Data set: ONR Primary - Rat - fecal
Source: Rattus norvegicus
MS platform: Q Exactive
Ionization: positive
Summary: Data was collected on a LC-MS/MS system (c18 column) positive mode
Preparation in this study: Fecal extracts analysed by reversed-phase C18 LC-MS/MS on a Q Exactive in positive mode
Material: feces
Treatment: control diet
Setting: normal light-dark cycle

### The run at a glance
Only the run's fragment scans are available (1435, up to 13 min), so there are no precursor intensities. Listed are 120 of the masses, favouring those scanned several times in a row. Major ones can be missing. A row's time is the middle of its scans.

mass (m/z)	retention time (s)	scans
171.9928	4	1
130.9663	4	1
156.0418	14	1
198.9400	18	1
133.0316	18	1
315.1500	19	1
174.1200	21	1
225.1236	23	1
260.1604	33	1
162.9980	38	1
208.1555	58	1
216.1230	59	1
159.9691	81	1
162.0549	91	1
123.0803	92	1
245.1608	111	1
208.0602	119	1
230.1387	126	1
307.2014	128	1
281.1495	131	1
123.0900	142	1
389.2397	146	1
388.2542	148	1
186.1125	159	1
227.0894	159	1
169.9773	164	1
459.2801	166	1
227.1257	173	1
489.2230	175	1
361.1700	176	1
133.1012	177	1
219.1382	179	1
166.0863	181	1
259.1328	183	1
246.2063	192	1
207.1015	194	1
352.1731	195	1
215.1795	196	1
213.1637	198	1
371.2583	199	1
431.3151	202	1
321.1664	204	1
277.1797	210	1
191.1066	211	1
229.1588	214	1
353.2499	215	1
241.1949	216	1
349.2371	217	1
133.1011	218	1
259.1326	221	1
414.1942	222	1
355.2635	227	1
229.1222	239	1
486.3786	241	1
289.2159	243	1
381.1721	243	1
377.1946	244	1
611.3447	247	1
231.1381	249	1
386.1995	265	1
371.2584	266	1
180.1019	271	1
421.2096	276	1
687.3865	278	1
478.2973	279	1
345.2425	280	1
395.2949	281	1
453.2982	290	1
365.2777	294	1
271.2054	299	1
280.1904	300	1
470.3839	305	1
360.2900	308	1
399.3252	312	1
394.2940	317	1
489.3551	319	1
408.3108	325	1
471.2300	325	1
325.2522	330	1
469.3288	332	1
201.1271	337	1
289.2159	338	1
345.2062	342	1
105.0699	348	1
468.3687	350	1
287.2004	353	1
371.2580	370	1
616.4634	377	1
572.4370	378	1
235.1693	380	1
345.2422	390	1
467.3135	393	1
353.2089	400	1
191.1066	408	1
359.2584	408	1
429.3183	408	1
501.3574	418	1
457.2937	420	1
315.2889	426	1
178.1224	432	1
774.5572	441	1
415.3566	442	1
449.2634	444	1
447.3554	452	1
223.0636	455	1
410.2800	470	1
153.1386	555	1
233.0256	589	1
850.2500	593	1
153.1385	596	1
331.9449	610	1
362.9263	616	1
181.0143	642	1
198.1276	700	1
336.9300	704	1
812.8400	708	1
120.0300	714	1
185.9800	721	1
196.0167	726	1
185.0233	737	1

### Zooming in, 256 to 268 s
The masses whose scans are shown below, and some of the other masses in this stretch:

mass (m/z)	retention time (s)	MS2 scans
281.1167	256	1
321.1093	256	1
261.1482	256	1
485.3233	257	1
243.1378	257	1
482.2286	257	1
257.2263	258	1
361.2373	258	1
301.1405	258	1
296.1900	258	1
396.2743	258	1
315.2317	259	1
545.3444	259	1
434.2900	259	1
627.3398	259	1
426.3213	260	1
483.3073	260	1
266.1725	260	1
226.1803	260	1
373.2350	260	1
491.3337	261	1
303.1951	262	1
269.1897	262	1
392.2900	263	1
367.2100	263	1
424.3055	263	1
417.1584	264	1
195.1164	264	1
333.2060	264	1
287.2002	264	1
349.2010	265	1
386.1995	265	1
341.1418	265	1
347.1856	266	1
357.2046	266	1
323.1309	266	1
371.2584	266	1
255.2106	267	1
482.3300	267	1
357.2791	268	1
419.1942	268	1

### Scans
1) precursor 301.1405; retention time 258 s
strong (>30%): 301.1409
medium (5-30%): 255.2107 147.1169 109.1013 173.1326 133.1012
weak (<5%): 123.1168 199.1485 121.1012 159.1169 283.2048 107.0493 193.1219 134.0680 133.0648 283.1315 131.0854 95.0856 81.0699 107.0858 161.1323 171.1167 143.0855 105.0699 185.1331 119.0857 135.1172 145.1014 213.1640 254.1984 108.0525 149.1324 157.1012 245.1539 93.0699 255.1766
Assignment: Likely formula C16H22O4 ([M+Na]+, ion C16H22NaO4+).
Fragment ions: 81.0699 = C6H9+ | 93.0699 = C7H9+ | 95.0856 = C7H11+ | 105.0699 = C8H9+ (C8H13NaO4 lost) | 107.0493 = C7H7O+ (C9H15NaO3 lost) | 107.0858 = C8H11+ (C8H11NaO4 lost) | 109.1013 = C8H13+ (C8H9NaO4 lost) | 119.0857 = C9H11+ (C7H11NaO4 lost) | 121.1012 = C9H13+ (C7H9NaO4 lost) | 123.1168 = C9H15+ (C7H7NaO4 lost) | 131.0854 = C10H11+ (C6H11NaO4 lost) | 133.0648 = C9H9O+ (C7H13NaO3 lost) | 133.1012 = C10H13+ (C6H9NaO4 lost) | 135.1172 = C10H15+ (C6H7NaO4 lost) | 143.0855 = C11H11+ (C5H11NaO4 lost) | 145.1014 = C11H13+ (C5H9NaO4 lost) | 147.1169 = C11H15+ (C5H7NaO4 lost) | 149.1324 = C11H17+ (C5H5NaO4 lost) | 157.1012 = C12H13+ (C4H9NaO4 lost) | 159.1169 = C12H15+ (C4H7NaO4 lost) | 161.1323 = C12H17+ (C4H5NaO4 lost) | 171.1167 = C13H15+ (C3H7NaO4 lost) | 173.1326 = C13H17+ (C3H5NaO4 lost) | 185.1331 = C14H17+ (C2H5NaO4 lost) | 193.1219 = C12H17O2+ (C4H5NaO2 lost) | 199.1485 = C15H19+ (CH3NaO4 lost) | 283.1315 = C16H20NaO3+ (H2O lost) | 301.1409 = C16H22NaO4+ (precursor)

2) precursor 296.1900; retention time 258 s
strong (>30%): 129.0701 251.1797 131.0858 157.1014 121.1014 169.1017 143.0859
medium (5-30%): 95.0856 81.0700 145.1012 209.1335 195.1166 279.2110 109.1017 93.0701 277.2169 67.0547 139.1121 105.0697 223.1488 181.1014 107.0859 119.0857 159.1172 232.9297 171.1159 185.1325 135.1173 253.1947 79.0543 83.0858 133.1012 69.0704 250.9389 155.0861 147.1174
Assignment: Low-mass fragments fit 159.1172 C12H15+, 147.1174 C11H15+, 145.1012 C11H13+, 135.1173 C10H15+, 133.1012 C10H13+, 131.0858 C10H11+, 121.1014 C9H13+, 119.0857 C9H11+, 109.1017 C8H13+, 107.0859 C8H11+, 105.0697 C8H9+, 95.0856 C7H11+, 93.0701 C7H9+, 83.0858 C6H11+, 81.0700 C6H9+, 79.0543 C6H7+, 69.0704 C5H9+, 67.0547 C5H7+.

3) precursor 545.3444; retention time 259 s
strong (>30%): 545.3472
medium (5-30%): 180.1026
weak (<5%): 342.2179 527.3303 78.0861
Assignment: Ion formula probably C30H50NaO7+. A better scan would help confirm this.

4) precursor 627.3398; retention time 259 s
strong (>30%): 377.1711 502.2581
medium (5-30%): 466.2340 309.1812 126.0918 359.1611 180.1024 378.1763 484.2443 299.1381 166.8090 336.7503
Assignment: Ion formula probably C33H47N4O8+.
Fragment ions: 126.0918 = C7H12NO+ | 180.1024 = C10H14NO2+ | 299.1381 = C17H19N2O3+ | 309.1812 = C16H25N2O4+ | 359.1611 = C19H23N2O5+ | 377.1711 = C19H25N2O6+ | 466.2340 = C26H32N3O5+ (C7H15NO3 lost) | 484.2443 = C26H34N3O6+ (C7H13NO2 lost) | 502.2581 = C31H36NO5+

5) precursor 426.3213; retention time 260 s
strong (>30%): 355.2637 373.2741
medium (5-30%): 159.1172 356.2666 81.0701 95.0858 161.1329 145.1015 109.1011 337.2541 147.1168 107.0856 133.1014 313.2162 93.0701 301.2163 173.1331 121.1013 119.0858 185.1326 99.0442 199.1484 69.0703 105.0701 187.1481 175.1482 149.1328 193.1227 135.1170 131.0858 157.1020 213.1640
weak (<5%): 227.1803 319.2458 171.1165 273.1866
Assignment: [M+NH4]+ of C24H40O5, probably Muricholic acid, CC(CCC(=O)O)C1CCC2C3C(O)C(O)C4CC(O)CCC4(C)C3CCC12C. Likely class: Steroids and steroid derivatives.
Fragment ions: 69.0703 = C5H9+ | 81.0701 = C6H9+ | 93.0701 = C7H9+ | 95.0858 = C7H11+ | 99.0442 = C5H7O2+ | 105.0701 = C8H9+ | 107.0856 = C8H11+ | 109.1011 = C8H13+ | 119.0858 = C9H11+ | 121.1013 = C9H13+ | 131.0858 = C10H11+ | 133.1014 = C10H13+ | 135.1170 = C10H15+ | 145.1015 = C11H13+ | 147.1168 = C11H15+ | 149.1328 = C11H17+ | 157.1020 = C12H13+ | 159.1172 = C12H15+ | 161.1329 = C12H17+ | 173.1331 = C13H17+ | 175.1482 = C13H19+ | 185.1326 = C14H17+ | 187.1481 = C14H19+ | 193.1227 = C12H17O2+ | 199.1484 = C15H19+ | 213.1640 = C16H21+ | 227.1803 = C17H23+ | 313.2162 = C21H29O2+ | 337.2541 = C24H33O+ | 355.2637 = C24H35O2+ | 373.2741 = C24H37O3+ (2 H2O + NH3 lost)
Possible structures for C24H40O5 [M+NH4]+ (probability): Muricholic acid, CC(CCC(=O)O)C1CCC2C3C(O)C(O)C4CC(O)CCC4(C)C3CCC12C, p=72% | CC(CCC(=O)O)C1CCC2C3C(O)CC4CC(O)CCC4(C)C3C(O)CC12C, p=5% | none of these, p=23%

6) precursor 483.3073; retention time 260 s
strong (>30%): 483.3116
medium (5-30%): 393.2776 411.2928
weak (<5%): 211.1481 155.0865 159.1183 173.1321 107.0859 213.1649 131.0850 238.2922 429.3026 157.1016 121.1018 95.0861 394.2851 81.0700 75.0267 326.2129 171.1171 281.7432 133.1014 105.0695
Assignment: Ion formula probably C28H44NaO5+. Another ion of the same compound would help confirm this.
Fragment ions: 81.0700 = C6H9+ | 95.0861 = C7H11+ | 105.0695 = C8H9+ | 107.0859 = C8H11+ | 121.1018 = C9H13+ | 131.0850 = C10H11+ | 133.1014 = C10H13+ | 155.0865 = C12H11+ | 157.1016 = C12H13+ | 171.1171 = C13H15+ | 173.1321 = C13H17+ | 211.1481 = C16H19+ | 213.1649 = C16H21+ | 394.2851 = C25H39NaO2+• | 429.3026 = C27H41O4+ (CH3NaO lost) | 483.3116 = C28H44NaO5+ (precursor)

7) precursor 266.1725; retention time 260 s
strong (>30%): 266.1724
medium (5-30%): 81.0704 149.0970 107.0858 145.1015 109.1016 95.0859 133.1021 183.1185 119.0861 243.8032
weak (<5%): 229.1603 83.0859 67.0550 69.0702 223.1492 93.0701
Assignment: Ion formula probably C13H25NNaO3+. Another ion of the same compound would help confirm this.
Fragment ions: 67.0550 = C5H7+ (C8H18NNaO3 lost) | 69.0702 = C5H9+ (C8H16NNaO3 lost) | 81.0704 = C6H9+ (C7H16NNaO3 lost) | 83.0859 = C6H11+ (C7H14NNaO3 lost) | 93.0701 = C7H9+ | 95.0859 = C7H11+ (C6H14NNaO3 lost) | 107.0858 = C8H11+ | 109.1016 = C8H13+ (C5H12NNaO3 lost) | 119.0861 = C9H11+ | 133.1021 = C10H13+ | 145.1015 = C11H13+ | 149.0970 = C10H13O+ | 266.1724 = C13H25NNaO3+ (precursor)

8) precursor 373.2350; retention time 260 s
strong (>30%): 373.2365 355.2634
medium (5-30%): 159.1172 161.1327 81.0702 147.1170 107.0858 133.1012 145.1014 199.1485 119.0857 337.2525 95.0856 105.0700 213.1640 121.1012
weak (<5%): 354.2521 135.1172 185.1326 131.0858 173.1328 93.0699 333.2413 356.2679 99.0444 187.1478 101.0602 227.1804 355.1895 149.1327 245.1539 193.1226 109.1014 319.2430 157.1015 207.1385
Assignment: Ion formula probably C21H34NaO4+.
Fragment ions: 81.0702 = C6H9+ | 93.0699 = C7H9+ | 95.0856 = C7H11+ | 99.0444 = C5H7O2+ | 101.0602 = C5H9O2+ | 105.0700 = C8H9+ | 107.0858 = C8H11+ | 109.1014 = C8H13+ | 119.0857 = C9H11+ | 121.1012 = C9H13+ | 131.0858 = C10H11+ | 133.1012 = C10H13+ | 135.1172 = C10H15+ | 145.1014 = C11H13+ | 147.1170 = C11H15+ | 149.1327 = C11H17+ | 157.1015 = C12H13+ | 159.1172 = C12H15+ | 161.1327 = C12H17+ | 173.1328 = C13H17+ | 185.1326 = C14H17+ | 187.1478 = C14H19+ (C7H15NaO4 lost) | 193.1226 = C12H17O2+ (C9H17NaO2 lost) | 199.1485 = C15H19+ | 207.1385 = C13H19O2+ (C8H15NaO2 lost) | 213.1640 = C16H21+ | 227.1804 = C17H23+ | 245.1539 = C16H21O2+ | 373.2365 = C21H34NaO4+ (precursor)
Possible structures for C21H34O4 [M+Na]+ (probability): Tetrahydrocorticosterone, CC12CC(O)C3C(CCC4CC(O)CCC43C)C1CCC2C(=O)CO, p=38% | none of these, p=62%

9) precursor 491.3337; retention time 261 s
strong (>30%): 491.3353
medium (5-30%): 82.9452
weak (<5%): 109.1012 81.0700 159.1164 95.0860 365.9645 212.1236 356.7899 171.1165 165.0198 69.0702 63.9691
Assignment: Low-mass fragments fit 171.1165 C13H15+, 159.1164 C12H15+, 109.1012 C8H13+, 95.0860 C7H11+, 81.0700 C6H9+, 69.0702 C5H9+.

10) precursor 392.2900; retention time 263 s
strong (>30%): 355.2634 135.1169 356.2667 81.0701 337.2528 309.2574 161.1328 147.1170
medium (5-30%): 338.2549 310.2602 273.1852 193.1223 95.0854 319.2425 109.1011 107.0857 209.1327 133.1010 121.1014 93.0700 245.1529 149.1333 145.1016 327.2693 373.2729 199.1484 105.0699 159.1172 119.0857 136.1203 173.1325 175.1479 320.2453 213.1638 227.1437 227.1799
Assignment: Low-mass fragments fit 173.1325 C13H17+, 161.1328 C12H17+, 159.1172 C12H15+, 149.1333 C11H17+, 147.1170 C11H15+, 145.1016 C11H13+, 135.1169 C10H15+, 133.1010 C10H13+, 121.1014 C9H13+, 119.0857 C9H11+, 109.1011 C8H13+, 107.0857 C8H11+, 105.0699 C8H9+, 95.0854 C7H11+, 93.0700 C7H9+, 81.0701 C6H9+.

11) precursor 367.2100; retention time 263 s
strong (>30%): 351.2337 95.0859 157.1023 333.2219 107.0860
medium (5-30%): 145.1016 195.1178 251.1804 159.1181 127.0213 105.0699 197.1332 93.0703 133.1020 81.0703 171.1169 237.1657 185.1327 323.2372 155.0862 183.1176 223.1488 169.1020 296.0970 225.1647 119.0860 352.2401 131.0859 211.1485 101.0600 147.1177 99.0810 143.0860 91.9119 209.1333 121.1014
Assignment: Ion formula probably C20H31O6+. Another ion of the same compound would help confirm this.
Fragment ions: 81.0703 = C6H9+ | 93.0703 = C7H9+ | 95.0859 = C7H11+ | 99.0810 = C6H11O+ | 101.0600 = C5H9O2+ | 105.0699 = C8H9+ | 107.0860 = C8H11+ | 119.0860 = C9H11+ | 121.1014 = C9H13+ | 131.0859 = C10H11+ | 133.1020 = C10H13+ | 143.0860 = C11H11+ | 145.1016 = C11H13+ | 147.1177 = C11H15+ | 155.0862 = C12H11+ | 157.1023 = C12H13+ | 169.1020 = C13H13+ | 171.1169 = C13H15+ (C7H16O6 lost) | 183.1176 = C14H15+ | 185.1327 = C14H17+ (C6H14O6 lost) | 195.1178 = C15H15+ | 197.1332 = C15H17+ | 223.1488 = C17H19+ | 225.1647 = C17H21+ | 251.1804 = C19H23+

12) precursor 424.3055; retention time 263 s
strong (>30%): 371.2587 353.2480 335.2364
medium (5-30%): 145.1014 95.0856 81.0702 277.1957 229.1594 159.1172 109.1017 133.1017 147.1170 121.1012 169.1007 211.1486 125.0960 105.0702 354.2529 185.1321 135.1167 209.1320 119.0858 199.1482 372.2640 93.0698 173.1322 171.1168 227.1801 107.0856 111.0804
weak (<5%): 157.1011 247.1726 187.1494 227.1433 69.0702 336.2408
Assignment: C24H38O5, [M+NH4]+: 3-Dehydrocholic acid or an isomer (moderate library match). C12(C)CCC(=O)CC1CC(O)C1C2CC(O)C2(C)C(C(C)CCC(=O)O)CCC12. (Lipids and lipid-like molecules > Steroids and steroid derivatives).
Fragment ions: 81.0702 = C6H9+ | 93.0698 = C7H9+ | 95.0856 = C7H11+ | 105.0702 = C8H9+ | 107.0856 = C8H11+ | 119.0858 = C9H11+ | 121.1012 = C9H13+ | 133.1017 = C10H13+ | 145.1014 = C11H13+ | 147.1170 = C11H15+ | 157.1011 = C12H13+ | 159.1172 = C12H15+ | 169.1007 = C13H13+ | 171.1168 = C13H15+ | 173.1322 = C13H17+ | 185.1321 = C14H17+ | 199.1482 = C15H19+ | 211.1486 = C16H19+ | 335.2364 = C24H31O+ | 353.2480 = C24H33O2+ | 371.2587 = C24H35O3+ (2 H2O + NH3 lost)

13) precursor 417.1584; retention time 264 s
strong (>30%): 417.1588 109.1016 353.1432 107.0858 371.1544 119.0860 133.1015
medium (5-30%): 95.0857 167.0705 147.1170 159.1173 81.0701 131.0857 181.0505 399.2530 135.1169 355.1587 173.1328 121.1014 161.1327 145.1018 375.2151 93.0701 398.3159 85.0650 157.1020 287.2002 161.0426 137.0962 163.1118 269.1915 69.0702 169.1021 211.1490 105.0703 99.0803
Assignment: Mass differences fit CH2O2 to 371.1544, CH2O2 + H2O to 353.1432. Tentative formulas, best first: C20H25N4O4S+, score 0.51; C19H29O8S+, score 0.14; C15H29O13+, score 0.10. If right, neutral C20H24N4O4S, [M+H]+. If C20H25N4O4S+: fragment formulas: 371.1544 C19H23N4O2S+, 355.1587 C19H23N4OS+, 353.1432 C19H21N4OS+, 211.1490 C16H19+, 173.1328 C13H17+, 169.1021 C13H13+, 167.0705 C9H11O3+, 163.1118 C11H15O+, 161.1327 C12H17+, 161.0426 C10H9S+, 159.1173 C12H15+, 157.1020 C12H13+, 147.1170 C11H15+, 145.1018 C11H13+, 137.0962 C9H13O+, 135.1169 C10H15+, 133.1015 C10H13+, 131.0857 C10H11+, 121.1014 C9H13+, 119.0860 C9H11+, 109.1016 C8H13+, 107.0858 C8H11+, 105.0703 C8H9+, 99.0803 C6H11O+, 95.0857 C7H11+, 93.0701 C7H9+, 85.0650 C5H9O+, 81.0701 C6H9+, 69.0702 C5H9+.

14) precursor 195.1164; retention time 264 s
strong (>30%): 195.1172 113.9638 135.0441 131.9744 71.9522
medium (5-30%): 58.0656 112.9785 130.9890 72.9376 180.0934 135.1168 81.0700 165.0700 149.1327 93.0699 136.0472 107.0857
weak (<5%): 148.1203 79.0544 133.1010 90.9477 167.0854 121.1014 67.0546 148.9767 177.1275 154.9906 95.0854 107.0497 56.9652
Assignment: Ion formula C15H15+; adduct and structure open. Another ion of the same compound would help confirm this. Much of the strong signal is not assigned to this ion.

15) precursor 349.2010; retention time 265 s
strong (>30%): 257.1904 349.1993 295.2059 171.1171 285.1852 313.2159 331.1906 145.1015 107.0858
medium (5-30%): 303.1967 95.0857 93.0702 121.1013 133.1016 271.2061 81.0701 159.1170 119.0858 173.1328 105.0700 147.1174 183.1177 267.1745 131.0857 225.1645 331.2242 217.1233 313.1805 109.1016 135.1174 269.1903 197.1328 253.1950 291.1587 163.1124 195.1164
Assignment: Likely formula C20H28O5 ([M+H]+, ion C20H29O5+).
Fragment ions: 81.0701 = C6H9+ | 93.0702 = C7H9+ | 95.0857 = C7H11+ | 105.0700 = C8H9+ | 107.0858 = C8H11+ | 109.1016 = C8H13+ | 119.0858 = C9H11+ | 121.1013 = C9H13+ | 131.0857 = C10H11+ | 133.1016 = C10H13+ | 135.1174 = C10H15+ | 145.1015 = C11H13+ | 147.1174 = C11H15+ | 159.1170 = C12H15+ (C8H14O5 lost) | 163.1124 = C11H15O+ (C9H14O4 lost) | 171.1171 = C13H15+ (C7H14O5 lost) | 173.1328 = C13H17+ (C7H12O5 lost) | 183.1177 = C14H15+ (C6H14O5 lost) | 197.1328 = C15H17+ (C5H12O5 lost) | 217.1233 = C14H17O2+ (C6H12O3 lost) | 225.1645 = C17H21+ (C3H8O5 lost) | 253.1950 = C19H25+ (CH4O5 lost) | 257.1904 = C18H25O+ (C2H4O4 lost) | 267.1745 = C19H23O+ | 269.1903 = C19H25O+ (CH4O4 lost) | 271.2061 = C19H27O+ (CH2O4 lost) | 285.1852 = C19H25O2+ (CH2O2 + H2O lost) | 291.1587 = C17H23O4+ (C3H6O lost) | 303.1967 = C19H27O3+ (CH2O2 lost) | 313.1805 = C20H25O3+ (2 H2O lost) | 331.1906 = C20H27O4+ (H2O lost) | 349.1993 = C20H29O5+ (precursor)

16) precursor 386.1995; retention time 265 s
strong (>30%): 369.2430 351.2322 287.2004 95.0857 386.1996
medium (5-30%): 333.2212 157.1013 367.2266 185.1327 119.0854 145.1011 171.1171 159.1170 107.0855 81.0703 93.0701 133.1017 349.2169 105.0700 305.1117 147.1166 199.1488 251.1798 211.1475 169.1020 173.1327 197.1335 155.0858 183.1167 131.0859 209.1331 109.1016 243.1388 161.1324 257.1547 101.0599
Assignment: Low-mass fragments fit 173.1327 C13H17+, 171.1171 C13H15+, 169.1020 C13H13+, 161.1324 C12H17+, 159.1170 C12H15+, 157.1013 C12H13+, 155.0858 C12H11+, 147.1166 C11H15+, 145.1011 C11H13+, 133.1017 C10H13+, 131.0859 C10H11+, 119.0854 C9H11+, 109.1016 C8H13+, 107.0855 C8H11+, 105.0700 C8H9+, 101.0599 C5H9O2+, 95.0857 C7H11+, 93.0701 C7H9+, 81.0703 C6H9+.

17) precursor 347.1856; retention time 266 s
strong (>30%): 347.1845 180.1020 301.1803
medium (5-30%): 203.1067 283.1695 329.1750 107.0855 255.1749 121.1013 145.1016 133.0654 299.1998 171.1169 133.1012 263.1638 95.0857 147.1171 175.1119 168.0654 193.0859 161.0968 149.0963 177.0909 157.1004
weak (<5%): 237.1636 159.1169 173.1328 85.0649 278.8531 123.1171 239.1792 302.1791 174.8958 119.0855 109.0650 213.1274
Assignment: Ion formula C20H27O5+; adduct and structure open. Likely class: Prenol lipids.
Fragment ions: 85.0649 = C5H9O+ | 95.0857 = C7H11+ | 107.0855 = C8H11+ | 109.0650 = C7H9O+ | 119.0855 = C9H11+ | 121.1013 = C9H13+ | 123.1171 = C9H15+ | 133.0654 = C9H9O+ | 133.1012 = C10H13+ | 145.1016 = C11H13+ | 147.1171 = C11H15+ | 149.0963 = C10H13O+ (C10H14O4 lost) | 157.1004 = C12H13+ (C8H14O5 lost) | 159.1169 = C12H15+ (C8H12O5 lost) | 161.0968 = C11H13O+ (C9H14O4 lost) | 171.1169 = C13H15+ (C7H12O5 lost) | 173.1328 = C13H17+ (C7H10O5 lost) | 175.1119 = C12H15O+ (C8H12O4 lost) | 177.0909 = C11H13O2+ (C9H14O3 lost) | 193.0859 = C11H13O3+ (C9H14O2 lost) | 203.1067 = C13H15O2+ (C7H12O3 lost) | 213.1274 = C15H17O+ (C5H10O4 lost) | 237.1636 = C18H21+ (C2H6O5 lost) | 239.1792 = C18H23+ (C2H4O5 lost) | 255.1749 = C18H23O+ (C2H4O4 lost) | 263.1638 = C16H23O3+ (C4H4O2 lost) | 283.1695 = C19H23O2+ (CH2O2 + H2O lost) | 301.1803 = C19H25O3+ (CH2O2 lost) | 329.1750 = C20H25O4+ (H2O lost) | 347.1845 = C20H27O5+ (precursor)
Possible structures for C20H26O5 [M+H]+ (probability): Gibberellin A37, C=C1CC23CC1CCC2C12CCC(O)C(C)(C(=O)OC1)C2C3C(=O)O, p=9% | Macrocalin A, C=C1C(=O)C23CC1CCC2C12COC(O)C1C(C)(C)CCC2OC3=O, p=4% | 2beta-methyl-gibberellin A4, C=C1CC23CC1CCC2C12CC(C)C(O)C(C)(C(=O)O1)C2C3C(=O)O, p=4% | 1beta-methyl-gibberellin A4, C=C1CC23CC1CCC2C12OC(=O)C(C)(C(O)CC1C)C2C3C(=O)O, p=3% | none of these, p=80%

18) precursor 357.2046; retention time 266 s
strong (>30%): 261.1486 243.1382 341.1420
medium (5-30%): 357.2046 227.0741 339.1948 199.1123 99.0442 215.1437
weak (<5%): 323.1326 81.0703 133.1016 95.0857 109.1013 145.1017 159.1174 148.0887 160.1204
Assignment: Ion formula probably C20H30NaO4+. A better scan would help confirm this.
Fragment ions: 81.0703 = C6H9+ | 95.0857 = C7H11+ | 99.0442 = C5H7O2+ | 109.1013 = C8H13+ | 133.1016 = C10H13+ | 199.1123 = C14H15O+ | 215.1437 = C15H19O+ (C5H11NaO3 lost) | 243.1382 = C16H19O2+ | 261.1486 = C16H21O3+ (C4H9NaO lost) | 339.1948 = C20H28NaO3+ (H2O lost) | 357.2046 = C20H30NaO4+ (precursor)

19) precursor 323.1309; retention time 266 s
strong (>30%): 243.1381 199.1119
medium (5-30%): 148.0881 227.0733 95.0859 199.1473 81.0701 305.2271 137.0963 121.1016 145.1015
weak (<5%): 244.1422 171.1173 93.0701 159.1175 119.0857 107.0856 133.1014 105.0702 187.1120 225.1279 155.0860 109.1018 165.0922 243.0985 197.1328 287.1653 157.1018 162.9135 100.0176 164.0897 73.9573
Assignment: Tentative formulas, best first: C17H23O4S+, score 0.72. If right, neutral C17H22O4S, [M+H]+. If C17H23O4S+: assigned ions: 243.1381 C16H19O2+, 227.0733 C11H15O3S+, 225.1279 C16H17O+, 199.1119 C14H15O+, 187.1120 C13H15O+, 171.1173 C13H15+, 159.1175 C12H15+, 145.1015 C11H13+, 137.0963 C9H13O+, 133.1014 C10H13+, 121.1016 C9H13+, 119.0857 C9H11+, 107.0856 C8H11+, 105.0702 C8H9+, 95.0859 C7H11+, 93.0701 C7H9+, 81.0701 C6H9+.

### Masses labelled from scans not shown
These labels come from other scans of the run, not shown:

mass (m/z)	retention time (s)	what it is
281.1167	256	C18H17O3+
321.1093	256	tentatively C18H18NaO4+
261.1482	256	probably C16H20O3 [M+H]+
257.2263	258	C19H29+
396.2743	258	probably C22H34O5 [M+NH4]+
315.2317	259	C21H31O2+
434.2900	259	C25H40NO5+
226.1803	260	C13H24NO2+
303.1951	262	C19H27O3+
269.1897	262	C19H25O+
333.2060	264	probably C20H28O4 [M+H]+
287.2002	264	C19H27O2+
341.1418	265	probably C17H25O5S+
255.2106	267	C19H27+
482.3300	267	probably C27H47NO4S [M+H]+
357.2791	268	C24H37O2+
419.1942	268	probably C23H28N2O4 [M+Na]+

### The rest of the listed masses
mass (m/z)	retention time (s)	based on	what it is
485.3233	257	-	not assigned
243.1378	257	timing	probably [M+H-H2O]+ of the molecule that gives 261.1482 (C16H20O3)
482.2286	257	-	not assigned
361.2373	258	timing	probably [M+H-H2O]+ of the molecule that gives 396.2743 (C22H34O5)
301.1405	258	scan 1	probably C16H22O4 [M+Na]+
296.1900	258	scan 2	not assigned
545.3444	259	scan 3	tentatively C30H50NaO7+
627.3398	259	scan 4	tentatively C33H47N4O8+
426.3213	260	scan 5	likely Muricholic acid, C24H40O5 [M+NH4]+
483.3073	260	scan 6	tentatively C28H44NaO5+
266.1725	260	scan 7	tentatively C13H25NNaO3+
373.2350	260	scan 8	tentatively C21H34NaO4+
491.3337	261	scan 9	not assigned
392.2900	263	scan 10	not assigned
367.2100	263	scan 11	tentatively C20H31O6+
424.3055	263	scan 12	tentatively 3-Dehydrocholic acid or an isomer, C24H38O5 [M+NH4]+
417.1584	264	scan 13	not assigned
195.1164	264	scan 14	probably C15H15+ (the spectrum may be mixed)
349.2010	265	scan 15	probably C20H28O5 [M+H]+
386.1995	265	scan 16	not assigned
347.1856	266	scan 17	C20H27O5+
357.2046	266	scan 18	tentatively C20H30NaO4+
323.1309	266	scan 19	not assigned
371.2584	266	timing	probably [M+H-2H2O]+ of the molecule that gives 424.3055 (tentatively 3-Dehydrocholic acid or an isomer)

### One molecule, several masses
- At 256 s, 2 masses probably come from one molecule, C16H20O3: 261.1482 [M+H]+ and 243.1378 [M+H-H2O]+.
- At 258 s, 2 masses probably come from one molecule, C22H34O5: 396.2743 [M+NH4]+ and 361.2373 [M+H-H2O]+.
- At 263 s, 2 masses probably come from one molecule, tentatively 3-Dehydrocholic acid or an isomer (C24H38O5): 424.3055 [M+NH4]+ and 371.2584 [M+H-2H2O]+.